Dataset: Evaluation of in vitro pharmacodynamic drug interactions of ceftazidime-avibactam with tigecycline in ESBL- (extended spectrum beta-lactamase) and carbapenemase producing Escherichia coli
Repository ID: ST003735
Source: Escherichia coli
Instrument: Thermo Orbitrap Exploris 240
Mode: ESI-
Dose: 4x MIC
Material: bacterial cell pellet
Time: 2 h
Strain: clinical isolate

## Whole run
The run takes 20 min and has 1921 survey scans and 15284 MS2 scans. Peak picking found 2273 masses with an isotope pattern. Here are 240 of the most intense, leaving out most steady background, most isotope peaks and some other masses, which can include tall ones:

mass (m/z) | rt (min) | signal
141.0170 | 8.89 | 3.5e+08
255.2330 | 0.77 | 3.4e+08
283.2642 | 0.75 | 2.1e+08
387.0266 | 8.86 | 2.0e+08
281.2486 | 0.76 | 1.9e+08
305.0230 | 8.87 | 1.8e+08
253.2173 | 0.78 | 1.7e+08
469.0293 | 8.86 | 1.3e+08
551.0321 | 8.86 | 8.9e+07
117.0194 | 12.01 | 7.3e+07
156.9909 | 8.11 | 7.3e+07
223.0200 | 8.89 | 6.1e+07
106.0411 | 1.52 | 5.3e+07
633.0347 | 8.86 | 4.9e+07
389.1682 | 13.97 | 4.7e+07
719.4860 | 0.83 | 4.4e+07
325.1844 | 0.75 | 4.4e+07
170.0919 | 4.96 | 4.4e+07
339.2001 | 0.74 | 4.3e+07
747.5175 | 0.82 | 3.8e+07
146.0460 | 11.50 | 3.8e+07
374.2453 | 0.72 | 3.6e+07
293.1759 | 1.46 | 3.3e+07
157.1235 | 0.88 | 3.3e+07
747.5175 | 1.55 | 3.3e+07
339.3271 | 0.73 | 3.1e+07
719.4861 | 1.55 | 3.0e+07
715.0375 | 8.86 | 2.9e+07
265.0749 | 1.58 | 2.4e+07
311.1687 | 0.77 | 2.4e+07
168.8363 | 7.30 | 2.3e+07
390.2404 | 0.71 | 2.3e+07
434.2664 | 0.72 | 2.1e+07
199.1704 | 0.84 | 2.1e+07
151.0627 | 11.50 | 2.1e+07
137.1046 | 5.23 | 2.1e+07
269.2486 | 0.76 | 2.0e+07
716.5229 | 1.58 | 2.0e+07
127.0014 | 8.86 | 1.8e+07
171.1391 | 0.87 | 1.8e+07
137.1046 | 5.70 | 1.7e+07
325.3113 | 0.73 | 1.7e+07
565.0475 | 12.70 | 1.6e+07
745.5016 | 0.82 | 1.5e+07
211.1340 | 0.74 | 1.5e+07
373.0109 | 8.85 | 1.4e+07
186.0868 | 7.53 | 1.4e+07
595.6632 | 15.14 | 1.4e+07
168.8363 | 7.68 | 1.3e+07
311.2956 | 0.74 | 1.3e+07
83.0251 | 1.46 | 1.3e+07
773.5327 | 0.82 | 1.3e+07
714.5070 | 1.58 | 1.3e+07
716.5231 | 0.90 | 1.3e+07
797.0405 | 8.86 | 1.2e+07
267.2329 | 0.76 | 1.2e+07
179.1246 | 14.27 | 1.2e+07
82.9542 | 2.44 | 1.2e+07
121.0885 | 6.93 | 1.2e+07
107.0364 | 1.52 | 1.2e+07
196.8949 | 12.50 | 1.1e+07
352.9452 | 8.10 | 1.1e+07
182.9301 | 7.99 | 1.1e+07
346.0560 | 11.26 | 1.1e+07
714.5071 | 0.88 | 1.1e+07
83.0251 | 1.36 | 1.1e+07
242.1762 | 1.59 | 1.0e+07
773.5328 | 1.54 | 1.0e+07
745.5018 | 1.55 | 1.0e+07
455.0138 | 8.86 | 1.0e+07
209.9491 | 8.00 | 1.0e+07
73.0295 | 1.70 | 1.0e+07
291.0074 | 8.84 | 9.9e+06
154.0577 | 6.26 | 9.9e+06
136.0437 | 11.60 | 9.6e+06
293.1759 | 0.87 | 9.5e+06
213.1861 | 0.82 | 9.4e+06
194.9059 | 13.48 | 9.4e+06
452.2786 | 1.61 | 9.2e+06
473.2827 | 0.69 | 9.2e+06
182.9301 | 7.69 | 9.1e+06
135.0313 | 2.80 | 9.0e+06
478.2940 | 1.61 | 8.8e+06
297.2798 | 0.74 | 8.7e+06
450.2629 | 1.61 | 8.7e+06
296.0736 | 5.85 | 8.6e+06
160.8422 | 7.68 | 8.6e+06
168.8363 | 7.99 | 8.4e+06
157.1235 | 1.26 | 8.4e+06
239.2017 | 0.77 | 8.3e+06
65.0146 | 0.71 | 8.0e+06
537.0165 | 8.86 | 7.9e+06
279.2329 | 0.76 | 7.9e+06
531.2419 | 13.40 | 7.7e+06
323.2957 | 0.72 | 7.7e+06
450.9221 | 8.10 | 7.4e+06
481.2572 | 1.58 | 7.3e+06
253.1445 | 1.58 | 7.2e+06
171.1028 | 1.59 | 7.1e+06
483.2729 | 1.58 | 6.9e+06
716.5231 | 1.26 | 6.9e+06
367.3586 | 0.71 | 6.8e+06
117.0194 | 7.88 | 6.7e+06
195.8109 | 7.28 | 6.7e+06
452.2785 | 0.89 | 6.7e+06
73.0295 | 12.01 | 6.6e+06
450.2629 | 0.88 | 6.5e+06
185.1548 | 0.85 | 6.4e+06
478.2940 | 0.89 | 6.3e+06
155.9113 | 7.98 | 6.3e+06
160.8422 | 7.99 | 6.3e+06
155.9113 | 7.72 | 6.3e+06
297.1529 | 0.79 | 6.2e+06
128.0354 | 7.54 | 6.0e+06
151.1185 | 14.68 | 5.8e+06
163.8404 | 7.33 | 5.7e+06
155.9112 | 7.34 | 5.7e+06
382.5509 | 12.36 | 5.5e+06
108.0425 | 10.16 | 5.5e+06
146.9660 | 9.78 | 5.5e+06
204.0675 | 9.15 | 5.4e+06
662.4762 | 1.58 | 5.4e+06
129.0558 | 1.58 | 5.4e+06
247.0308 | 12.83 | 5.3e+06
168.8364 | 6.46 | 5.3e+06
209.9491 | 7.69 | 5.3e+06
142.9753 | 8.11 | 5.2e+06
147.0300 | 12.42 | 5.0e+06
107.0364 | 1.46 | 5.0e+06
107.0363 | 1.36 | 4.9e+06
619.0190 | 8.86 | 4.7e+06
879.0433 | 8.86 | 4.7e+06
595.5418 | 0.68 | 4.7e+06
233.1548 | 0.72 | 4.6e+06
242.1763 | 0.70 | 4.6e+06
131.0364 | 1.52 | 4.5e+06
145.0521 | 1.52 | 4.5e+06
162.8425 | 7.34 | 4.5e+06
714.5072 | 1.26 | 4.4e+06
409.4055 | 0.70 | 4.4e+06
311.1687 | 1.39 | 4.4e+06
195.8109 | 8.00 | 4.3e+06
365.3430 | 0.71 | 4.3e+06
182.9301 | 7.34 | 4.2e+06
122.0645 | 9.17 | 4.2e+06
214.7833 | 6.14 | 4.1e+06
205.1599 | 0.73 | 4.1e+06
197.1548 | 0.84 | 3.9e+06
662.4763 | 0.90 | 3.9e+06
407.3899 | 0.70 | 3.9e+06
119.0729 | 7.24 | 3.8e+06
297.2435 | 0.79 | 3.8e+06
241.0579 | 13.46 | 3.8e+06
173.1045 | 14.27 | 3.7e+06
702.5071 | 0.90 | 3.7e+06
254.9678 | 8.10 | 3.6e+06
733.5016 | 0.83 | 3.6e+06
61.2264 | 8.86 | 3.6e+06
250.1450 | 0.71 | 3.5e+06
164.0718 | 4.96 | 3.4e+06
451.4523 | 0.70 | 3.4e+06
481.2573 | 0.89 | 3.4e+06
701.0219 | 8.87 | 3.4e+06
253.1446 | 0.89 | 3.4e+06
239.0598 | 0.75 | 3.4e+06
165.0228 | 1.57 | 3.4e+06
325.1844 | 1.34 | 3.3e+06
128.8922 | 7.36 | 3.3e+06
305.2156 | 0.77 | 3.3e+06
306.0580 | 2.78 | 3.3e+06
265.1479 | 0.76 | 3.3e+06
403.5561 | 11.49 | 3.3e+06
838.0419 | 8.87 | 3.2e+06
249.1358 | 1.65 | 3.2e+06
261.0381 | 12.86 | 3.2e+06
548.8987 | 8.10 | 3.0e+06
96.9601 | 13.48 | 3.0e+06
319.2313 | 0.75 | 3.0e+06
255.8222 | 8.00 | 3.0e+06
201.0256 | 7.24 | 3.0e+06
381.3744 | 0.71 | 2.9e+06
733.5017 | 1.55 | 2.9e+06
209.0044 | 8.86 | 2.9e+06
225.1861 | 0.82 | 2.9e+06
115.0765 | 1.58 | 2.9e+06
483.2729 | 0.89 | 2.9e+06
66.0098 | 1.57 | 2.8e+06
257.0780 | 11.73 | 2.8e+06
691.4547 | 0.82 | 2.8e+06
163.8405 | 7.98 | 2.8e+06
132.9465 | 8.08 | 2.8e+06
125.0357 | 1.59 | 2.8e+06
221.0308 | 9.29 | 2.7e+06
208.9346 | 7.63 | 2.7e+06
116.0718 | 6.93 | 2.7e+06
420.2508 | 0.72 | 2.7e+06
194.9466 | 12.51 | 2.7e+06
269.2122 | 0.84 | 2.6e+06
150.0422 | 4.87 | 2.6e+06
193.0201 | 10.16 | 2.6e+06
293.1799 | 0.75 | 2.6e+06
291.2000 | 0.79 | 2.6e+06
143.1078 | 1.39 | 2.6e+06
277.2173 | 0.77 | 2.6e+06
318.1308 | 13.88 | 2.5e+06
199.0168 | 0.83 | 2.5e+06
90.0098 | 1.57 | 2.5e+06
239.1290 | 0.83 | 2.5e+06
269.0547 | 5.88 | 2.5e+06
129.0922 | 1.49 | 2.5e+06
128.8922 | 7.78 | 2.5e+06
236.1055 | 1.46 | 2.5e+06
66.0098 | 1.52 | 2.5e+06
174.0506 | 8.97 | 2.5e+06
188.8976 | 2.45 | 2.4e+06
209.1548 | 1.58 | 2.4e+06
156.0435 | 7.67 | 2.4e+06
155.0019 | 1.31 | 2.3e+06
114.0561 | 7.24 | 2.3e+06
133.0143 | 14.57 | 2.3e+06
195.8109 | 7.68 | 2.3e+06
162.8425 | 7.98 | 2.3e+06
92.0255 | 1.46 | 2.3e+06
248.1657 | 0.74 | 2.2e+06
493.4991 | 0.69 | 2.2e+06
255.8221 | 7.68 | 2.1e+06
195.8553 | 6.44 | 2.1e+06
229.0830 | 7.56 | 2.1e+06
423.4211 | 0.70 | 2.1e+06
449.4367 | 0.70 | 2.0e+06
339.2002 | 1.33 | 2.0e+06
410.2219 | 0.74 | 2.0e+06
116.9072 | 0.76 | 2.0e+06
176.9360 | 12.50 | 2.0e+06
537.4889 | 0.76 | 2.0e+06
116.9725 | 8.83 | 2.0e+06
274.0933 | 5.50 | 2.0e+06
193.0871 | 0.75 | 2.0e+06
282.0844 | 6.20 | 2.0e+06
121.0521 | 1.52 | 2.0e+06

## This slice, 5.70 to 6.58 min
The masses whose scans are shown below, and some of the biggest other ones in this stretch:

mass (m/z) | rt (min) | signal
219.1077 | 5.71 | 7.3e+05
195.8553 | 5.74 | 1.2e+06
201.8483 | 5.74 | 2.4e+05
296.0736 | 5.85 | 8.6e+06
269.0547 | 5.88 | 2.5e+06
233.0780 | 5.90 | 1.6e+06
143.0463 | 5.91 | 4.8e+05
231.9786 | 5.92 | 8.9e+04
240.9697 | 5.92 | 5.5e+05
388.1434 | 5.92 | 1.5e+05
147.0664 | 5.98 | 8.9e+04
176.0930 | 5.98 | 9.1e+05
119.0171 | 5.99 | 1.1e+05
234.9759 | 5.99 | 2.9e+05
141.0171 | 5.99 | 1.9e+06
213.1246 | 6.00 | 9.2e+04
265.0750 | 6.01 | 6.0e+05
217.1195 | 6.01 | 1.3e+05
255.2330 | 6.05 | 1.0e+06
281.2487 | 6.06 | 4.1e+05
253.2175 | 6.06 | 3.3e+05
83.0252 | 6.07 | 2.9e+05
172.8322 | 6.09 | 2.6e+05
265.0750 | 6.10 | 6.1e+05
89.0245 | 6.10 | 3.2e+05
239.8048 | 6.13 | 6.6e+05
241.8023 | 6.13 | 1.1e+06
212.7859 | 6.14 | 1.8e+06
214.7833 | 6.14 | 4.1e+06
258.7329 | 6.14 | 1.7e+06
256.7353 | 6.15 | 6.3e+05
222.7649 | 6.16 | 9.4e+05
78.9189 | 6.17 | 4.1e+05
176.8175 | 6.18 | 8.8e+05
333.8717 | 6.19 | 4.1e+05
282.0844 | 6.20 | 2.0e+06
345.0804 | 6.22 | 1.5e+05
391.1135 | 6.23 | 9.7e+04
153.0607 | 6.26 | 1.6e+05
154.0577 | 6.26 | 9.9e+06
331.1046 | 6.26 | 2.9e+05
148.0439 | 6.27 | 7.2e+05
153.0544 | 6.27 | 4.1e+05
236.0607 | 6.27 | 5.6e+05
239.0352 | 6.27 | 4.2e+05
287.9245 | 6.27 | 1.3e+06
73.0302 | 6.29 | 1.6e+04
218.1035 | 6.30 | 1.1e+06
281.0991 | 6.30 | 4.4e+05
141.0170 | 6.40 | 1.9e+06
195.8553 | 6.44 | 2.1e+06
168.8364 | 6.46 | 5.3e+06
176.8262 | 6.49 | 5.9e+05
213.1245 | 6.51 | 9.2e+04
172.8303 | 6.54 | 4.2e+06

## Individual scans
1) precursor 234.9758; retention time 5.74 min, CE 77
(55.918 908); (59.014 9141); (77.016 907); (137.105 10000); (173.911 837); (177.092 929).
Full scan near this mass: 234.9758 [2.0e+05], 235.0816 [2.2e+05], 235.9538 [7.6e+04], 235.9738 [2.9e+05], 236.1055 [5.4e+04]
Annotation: Reads as inorganic or metal-containing ion. This scan alone may not settle the call. The spectrum may be mixed.

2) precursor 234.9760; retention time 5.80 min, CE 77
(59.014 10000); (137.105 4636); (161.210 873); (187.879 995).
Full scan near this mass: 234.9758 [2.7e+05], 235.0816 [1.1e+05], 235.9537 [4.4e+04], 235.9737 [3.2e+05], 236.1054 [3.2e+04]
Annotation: Reads as inorganic or metal-containing ion. This scan alone may not settle the call.

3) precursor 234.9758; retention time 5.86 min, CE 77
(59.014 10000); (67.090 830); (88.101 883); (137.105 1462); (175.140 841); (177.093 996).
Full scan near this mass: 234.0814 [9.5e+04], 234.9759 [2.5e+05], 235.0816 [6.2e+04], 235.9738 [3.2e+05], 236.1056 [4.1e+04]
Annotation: Reads as inorganic or metal-containing ion. This scan alone may not settle the call.

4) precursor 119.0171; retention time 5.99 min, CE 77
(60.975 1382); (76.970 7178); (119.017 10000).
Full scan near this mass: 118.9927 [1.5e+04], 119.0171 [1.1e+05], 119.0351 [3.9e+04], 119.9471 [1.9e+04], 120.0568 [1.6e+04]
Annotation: Best ion formula, uncertain: C4H7O2S-.
Peaks:
  119.017 = C4H7O2S- precursor
  76.970 = CHO2S- (loss of C3H6)
  60.975 = CHOS- (loss of C3H6O)

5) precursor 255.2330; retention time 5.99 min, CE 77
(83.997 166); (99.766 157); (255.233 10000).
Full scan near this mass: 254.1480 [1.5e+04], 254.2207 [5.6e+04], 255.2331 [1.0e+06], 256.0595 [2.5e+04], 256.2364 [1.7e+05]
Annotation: Best ion formula, uncertain: C16H31O2-. This scan alone may not settle the call.

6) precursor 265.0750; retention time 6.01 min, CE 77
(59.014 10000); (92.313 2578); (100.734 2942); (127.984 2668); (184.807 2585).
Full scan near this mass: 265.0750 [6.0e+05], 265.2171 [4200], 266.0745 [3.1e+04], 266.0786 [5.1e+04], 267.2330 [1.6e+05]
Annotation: Best ion formula, uncertain: C10H17O6S-. Some main peaks are unassigned, so the spectrum may be mixed.

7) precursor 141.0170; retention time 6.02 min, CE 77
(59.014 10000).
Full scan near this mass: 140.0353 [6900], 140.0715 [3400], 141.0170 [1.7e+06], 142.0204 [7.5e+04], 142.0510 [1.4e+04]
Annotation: Best ion formula, uncertain: C4H6NaO4-. This ion alone may not settle the call.
Peaks:
  59.014 = C2H3O2- (loss of C2H3NaO2)

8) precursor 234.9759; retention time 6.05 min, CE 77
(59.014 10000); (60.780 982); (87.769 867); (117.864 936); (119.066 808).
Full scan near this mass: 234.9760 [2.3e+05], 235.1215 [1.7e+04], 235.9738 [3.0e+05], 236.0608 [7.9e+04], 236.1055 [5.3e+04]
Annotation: Reads as inorganic or metal-containing ion. This scan alone may not settle the call.

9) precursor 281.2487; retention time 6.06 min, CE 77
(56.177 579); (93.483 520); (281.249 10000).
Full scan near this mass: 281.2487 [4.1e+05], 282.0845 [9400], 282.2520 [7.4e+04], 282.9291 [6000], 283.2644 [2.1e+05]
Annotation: Ion formula C18H33O2-; adduct and structure open. This scan alone may not settle the call.

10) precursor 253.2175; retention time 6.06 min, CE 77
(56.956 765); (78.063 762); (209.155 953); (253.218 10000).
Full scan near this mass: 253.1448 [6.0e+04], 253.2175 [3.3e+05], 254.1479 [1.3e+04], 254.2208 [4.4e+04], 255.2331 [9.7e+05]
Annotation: A weak lead: FA 16:1, C16H30O2, [M-H]-.

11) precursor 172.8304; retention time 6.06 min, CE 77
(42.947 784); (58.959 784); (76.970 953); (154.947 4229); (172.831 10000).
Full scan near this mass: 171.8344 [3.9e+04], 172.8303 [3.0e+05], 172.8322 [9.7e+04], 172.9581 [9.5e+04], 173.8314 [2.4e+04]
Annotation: Reads as inorganic or metal-containing ion.

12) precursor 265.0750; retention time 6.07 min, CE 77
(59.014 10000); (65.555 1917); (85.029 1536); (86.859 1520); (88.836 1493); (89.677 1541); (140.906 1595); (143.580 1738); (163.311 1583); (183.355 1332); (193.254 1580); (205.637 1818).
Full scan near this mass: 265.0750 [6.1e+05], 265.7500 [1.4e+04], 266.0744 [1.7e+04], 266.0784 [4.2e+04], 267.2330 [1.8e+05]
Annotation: Best ion formula, uncertain: C10H17O6S-. Some main peaks are unassigned, so the spectrum may be mixed.

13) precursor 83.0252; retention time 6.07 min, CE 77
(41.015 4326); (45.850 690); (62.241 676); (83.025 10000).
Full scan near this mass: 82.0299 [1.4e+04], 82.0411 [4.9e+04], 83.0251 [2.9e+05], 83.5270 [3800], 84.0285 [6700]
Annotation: C3H3N2O-; most likely C3H4N2O as [M-H]-. No structure assigned. This scan alone may not settle the call.
Chance of each structure for C3H4N2O [M-H]-:
  1,3-Dihydroimidazol-2-one, O=c1[nH]cc[nH]1: 26%
  Cyanoacetamide, N#CCC(N)=O: 4%
  something else: 70%

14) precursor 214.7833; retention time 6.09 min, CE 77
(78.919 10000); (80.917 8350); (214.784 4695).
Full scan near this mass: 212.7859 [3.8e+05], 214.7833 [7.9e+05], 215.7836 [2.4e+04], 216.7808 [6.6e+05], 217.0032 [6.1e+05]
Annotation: Reads as inorganic or metal-containing ion. This scan alone may not settle the call.

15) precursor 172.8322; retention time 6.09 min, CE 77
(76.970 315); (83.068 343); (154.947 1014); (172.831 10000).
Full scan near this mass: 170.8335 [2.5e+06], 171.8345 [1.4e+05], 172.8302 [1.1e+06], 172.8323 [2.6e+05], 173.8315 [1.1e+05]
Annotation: Reads as inorganic or metal-containing ion.

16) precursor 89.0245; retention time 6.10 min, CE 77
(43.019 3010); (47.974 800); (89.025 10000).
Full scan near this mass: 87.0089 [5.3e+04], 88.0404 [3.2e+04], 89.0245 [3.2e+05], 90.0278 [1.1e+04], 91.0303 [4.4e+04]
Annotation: Ion formula C3H5O3-; adduct and structure open. This scan alone may not settle the call.
Peaks:
  89.025 = C3H5O3- precursor
  43.019 = C2H3O- (loss of CH2O2)

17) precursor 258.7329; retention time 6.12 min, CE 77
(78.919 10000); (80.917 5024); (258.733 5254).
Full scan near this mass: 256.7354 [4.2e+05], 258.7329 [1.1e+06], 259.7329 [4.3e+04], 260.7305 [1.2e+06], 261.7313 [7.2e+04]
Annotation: Reads as inorganic or metal-containing ion.

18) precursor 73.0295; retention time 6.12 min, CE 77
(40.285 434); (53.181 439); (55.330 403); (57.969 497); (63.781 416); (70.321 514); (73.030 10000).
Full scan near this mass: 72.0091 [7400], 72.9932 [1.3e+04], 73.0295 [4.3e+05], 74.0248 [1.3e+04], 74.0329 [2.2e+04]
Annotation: Ion formula C3H5O2-; adduct and structure open. This scan alone may not settle the call.

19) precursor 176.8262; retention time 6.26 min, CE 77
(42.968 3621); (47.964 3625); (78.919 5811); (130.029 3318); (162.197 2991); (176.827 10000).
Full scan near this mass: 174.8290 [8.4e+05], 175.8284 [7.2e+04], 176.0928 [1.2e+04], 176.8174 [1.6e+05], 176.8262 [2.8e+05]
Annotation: Reads as inorganic or metal-containing ion.

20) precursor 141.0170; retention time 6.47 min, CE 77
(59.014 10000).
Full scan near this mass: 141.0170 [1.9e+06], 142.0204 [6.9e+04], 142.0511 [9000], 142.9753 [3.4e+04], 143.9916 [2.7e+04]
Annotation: Ion formula C4H6NaO4-; adduct and structure open. This ion alone may not settle the call.
Peaks:
  59.014 = C2H3O2- (loss of C2H3NaO2)

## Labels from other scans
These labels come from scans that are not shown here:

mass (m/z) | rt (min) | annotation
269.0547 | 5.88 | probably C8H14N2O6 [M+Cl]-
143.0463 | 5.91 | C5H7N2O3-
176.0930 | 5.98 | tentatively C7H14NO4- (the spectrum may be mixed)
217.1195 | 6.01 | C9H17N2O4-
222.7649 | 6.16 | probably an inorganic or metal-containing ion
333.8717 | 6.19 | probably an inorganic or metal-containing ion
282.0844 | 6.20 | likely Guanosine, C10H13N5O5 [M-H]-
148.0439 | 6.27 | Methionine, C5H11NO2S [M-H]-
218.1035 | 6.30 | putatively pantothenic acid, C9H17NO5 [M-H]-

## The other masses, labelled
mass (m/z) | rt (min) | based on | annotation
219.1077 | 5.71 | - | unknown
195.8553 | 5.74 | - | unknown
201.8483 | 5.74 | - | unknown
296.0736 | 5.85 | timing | probably [M+NO3]- of the molecule that gives 269.0547 (C8H14N2O6)
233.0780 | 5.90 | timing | probably [M-H]- of the molecule that gives 269.0547 (C8H14N2O6)
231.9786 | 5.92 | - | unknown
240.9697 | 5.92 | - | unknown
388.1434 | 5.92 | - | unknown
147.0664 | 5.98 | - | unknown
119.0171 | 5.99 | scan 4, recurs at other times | tentatively C4H7O2S- (perhaps background, or a peak's tail)
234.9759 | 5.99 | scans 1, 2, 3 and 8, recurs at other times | probably an inorganic or metal-containing ion (perhaps background, or a peak's tail)
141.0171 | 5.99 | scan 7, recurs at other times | tentatively C4H6NaO4- (perhaps background, or a peak's tail)
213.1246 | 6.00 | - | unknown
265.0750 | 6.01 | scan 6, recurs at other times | tentatively C10H17O6S- (the spectrum may be mixed) (perhaps background, or a peak's tail)
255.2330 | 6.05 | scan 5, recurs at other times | tentatively C16H31O2- (perhaps background, or a peak's tail)
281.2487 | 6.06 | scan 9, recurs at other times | probably C18H33O2- (perhaps background, or a peak's tail)
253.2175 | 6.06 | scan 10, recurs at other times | tentatively FA 16:1, C16H30O2 [M-H]- (perhaps background, or a peak's tail)
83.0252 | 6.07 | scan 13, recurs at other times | probably C3H4N2O [M-H]- (perhaps background, or a peak's tail)
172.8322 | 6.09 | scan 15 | probably an inorganic or metal-containing ion
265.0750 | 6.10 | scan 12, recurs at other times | tentatively C10H17O6S- (the spectrum may be mixed) (perhaps background, or a peak's tail)
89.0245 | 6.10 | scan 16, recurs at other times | probably C3H5O3- (perhaps background, or a peak's tail)
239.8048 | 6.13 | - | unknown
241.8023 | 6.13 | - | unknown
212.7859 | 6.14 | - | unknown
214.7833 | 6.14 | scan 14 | probably an inorganic or metal-containing ion
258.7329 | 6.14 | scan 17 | probably an inorganic or metal-containing ion
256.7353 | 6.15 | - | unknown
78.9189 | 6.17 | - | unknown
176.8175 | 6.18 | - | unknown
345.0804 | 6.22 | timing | probably [M+NO3]- of the molecule that gives 282.0844 (likely Guanosine)
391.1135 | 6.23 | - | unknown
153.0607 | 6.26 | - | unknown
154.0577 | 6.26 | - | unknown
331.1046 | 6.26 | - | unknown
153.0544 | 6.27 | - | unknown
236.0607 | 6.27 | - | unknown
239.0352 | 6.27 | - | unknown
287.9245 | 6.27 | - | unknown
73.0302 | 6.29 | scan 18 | probably C3H5O2-
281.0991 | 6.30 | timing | probably [M+NO3]- of the molecule that gives 218.1035 (putatively pantothenic acid)
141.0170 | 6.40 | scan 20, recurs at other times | probably C4H6NaO4- (perhaps background, or a peak's tail)
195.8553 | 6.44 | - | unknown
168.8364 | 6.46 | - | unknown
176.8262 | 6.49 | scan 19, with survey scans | probably an isotope peak of 174.8292
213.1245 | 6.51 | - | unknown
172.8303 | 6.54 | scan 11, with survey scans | probably an isotope peak of 170.8333

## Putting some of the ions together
- At 5.88 min, 3 masses probably come from one molecule, C8H14N2O6: 269.0547 [M+Cl]-, 233.0780 [M-H]- and 296.0736 [M+NO3]-.
- At 6.20 min, 2 masses probably come from one molecule, likely Guanosine (C10H13N5O5): 282.0844 [M-H]- and 345.0804 [M+NO3]-.
- At 6.30 min, 2 masses probably come from one molecule, putatively pantothenic acid (C9H17NO5): 218.1035 [M-H]- and 281.0991 [M+NO3]-.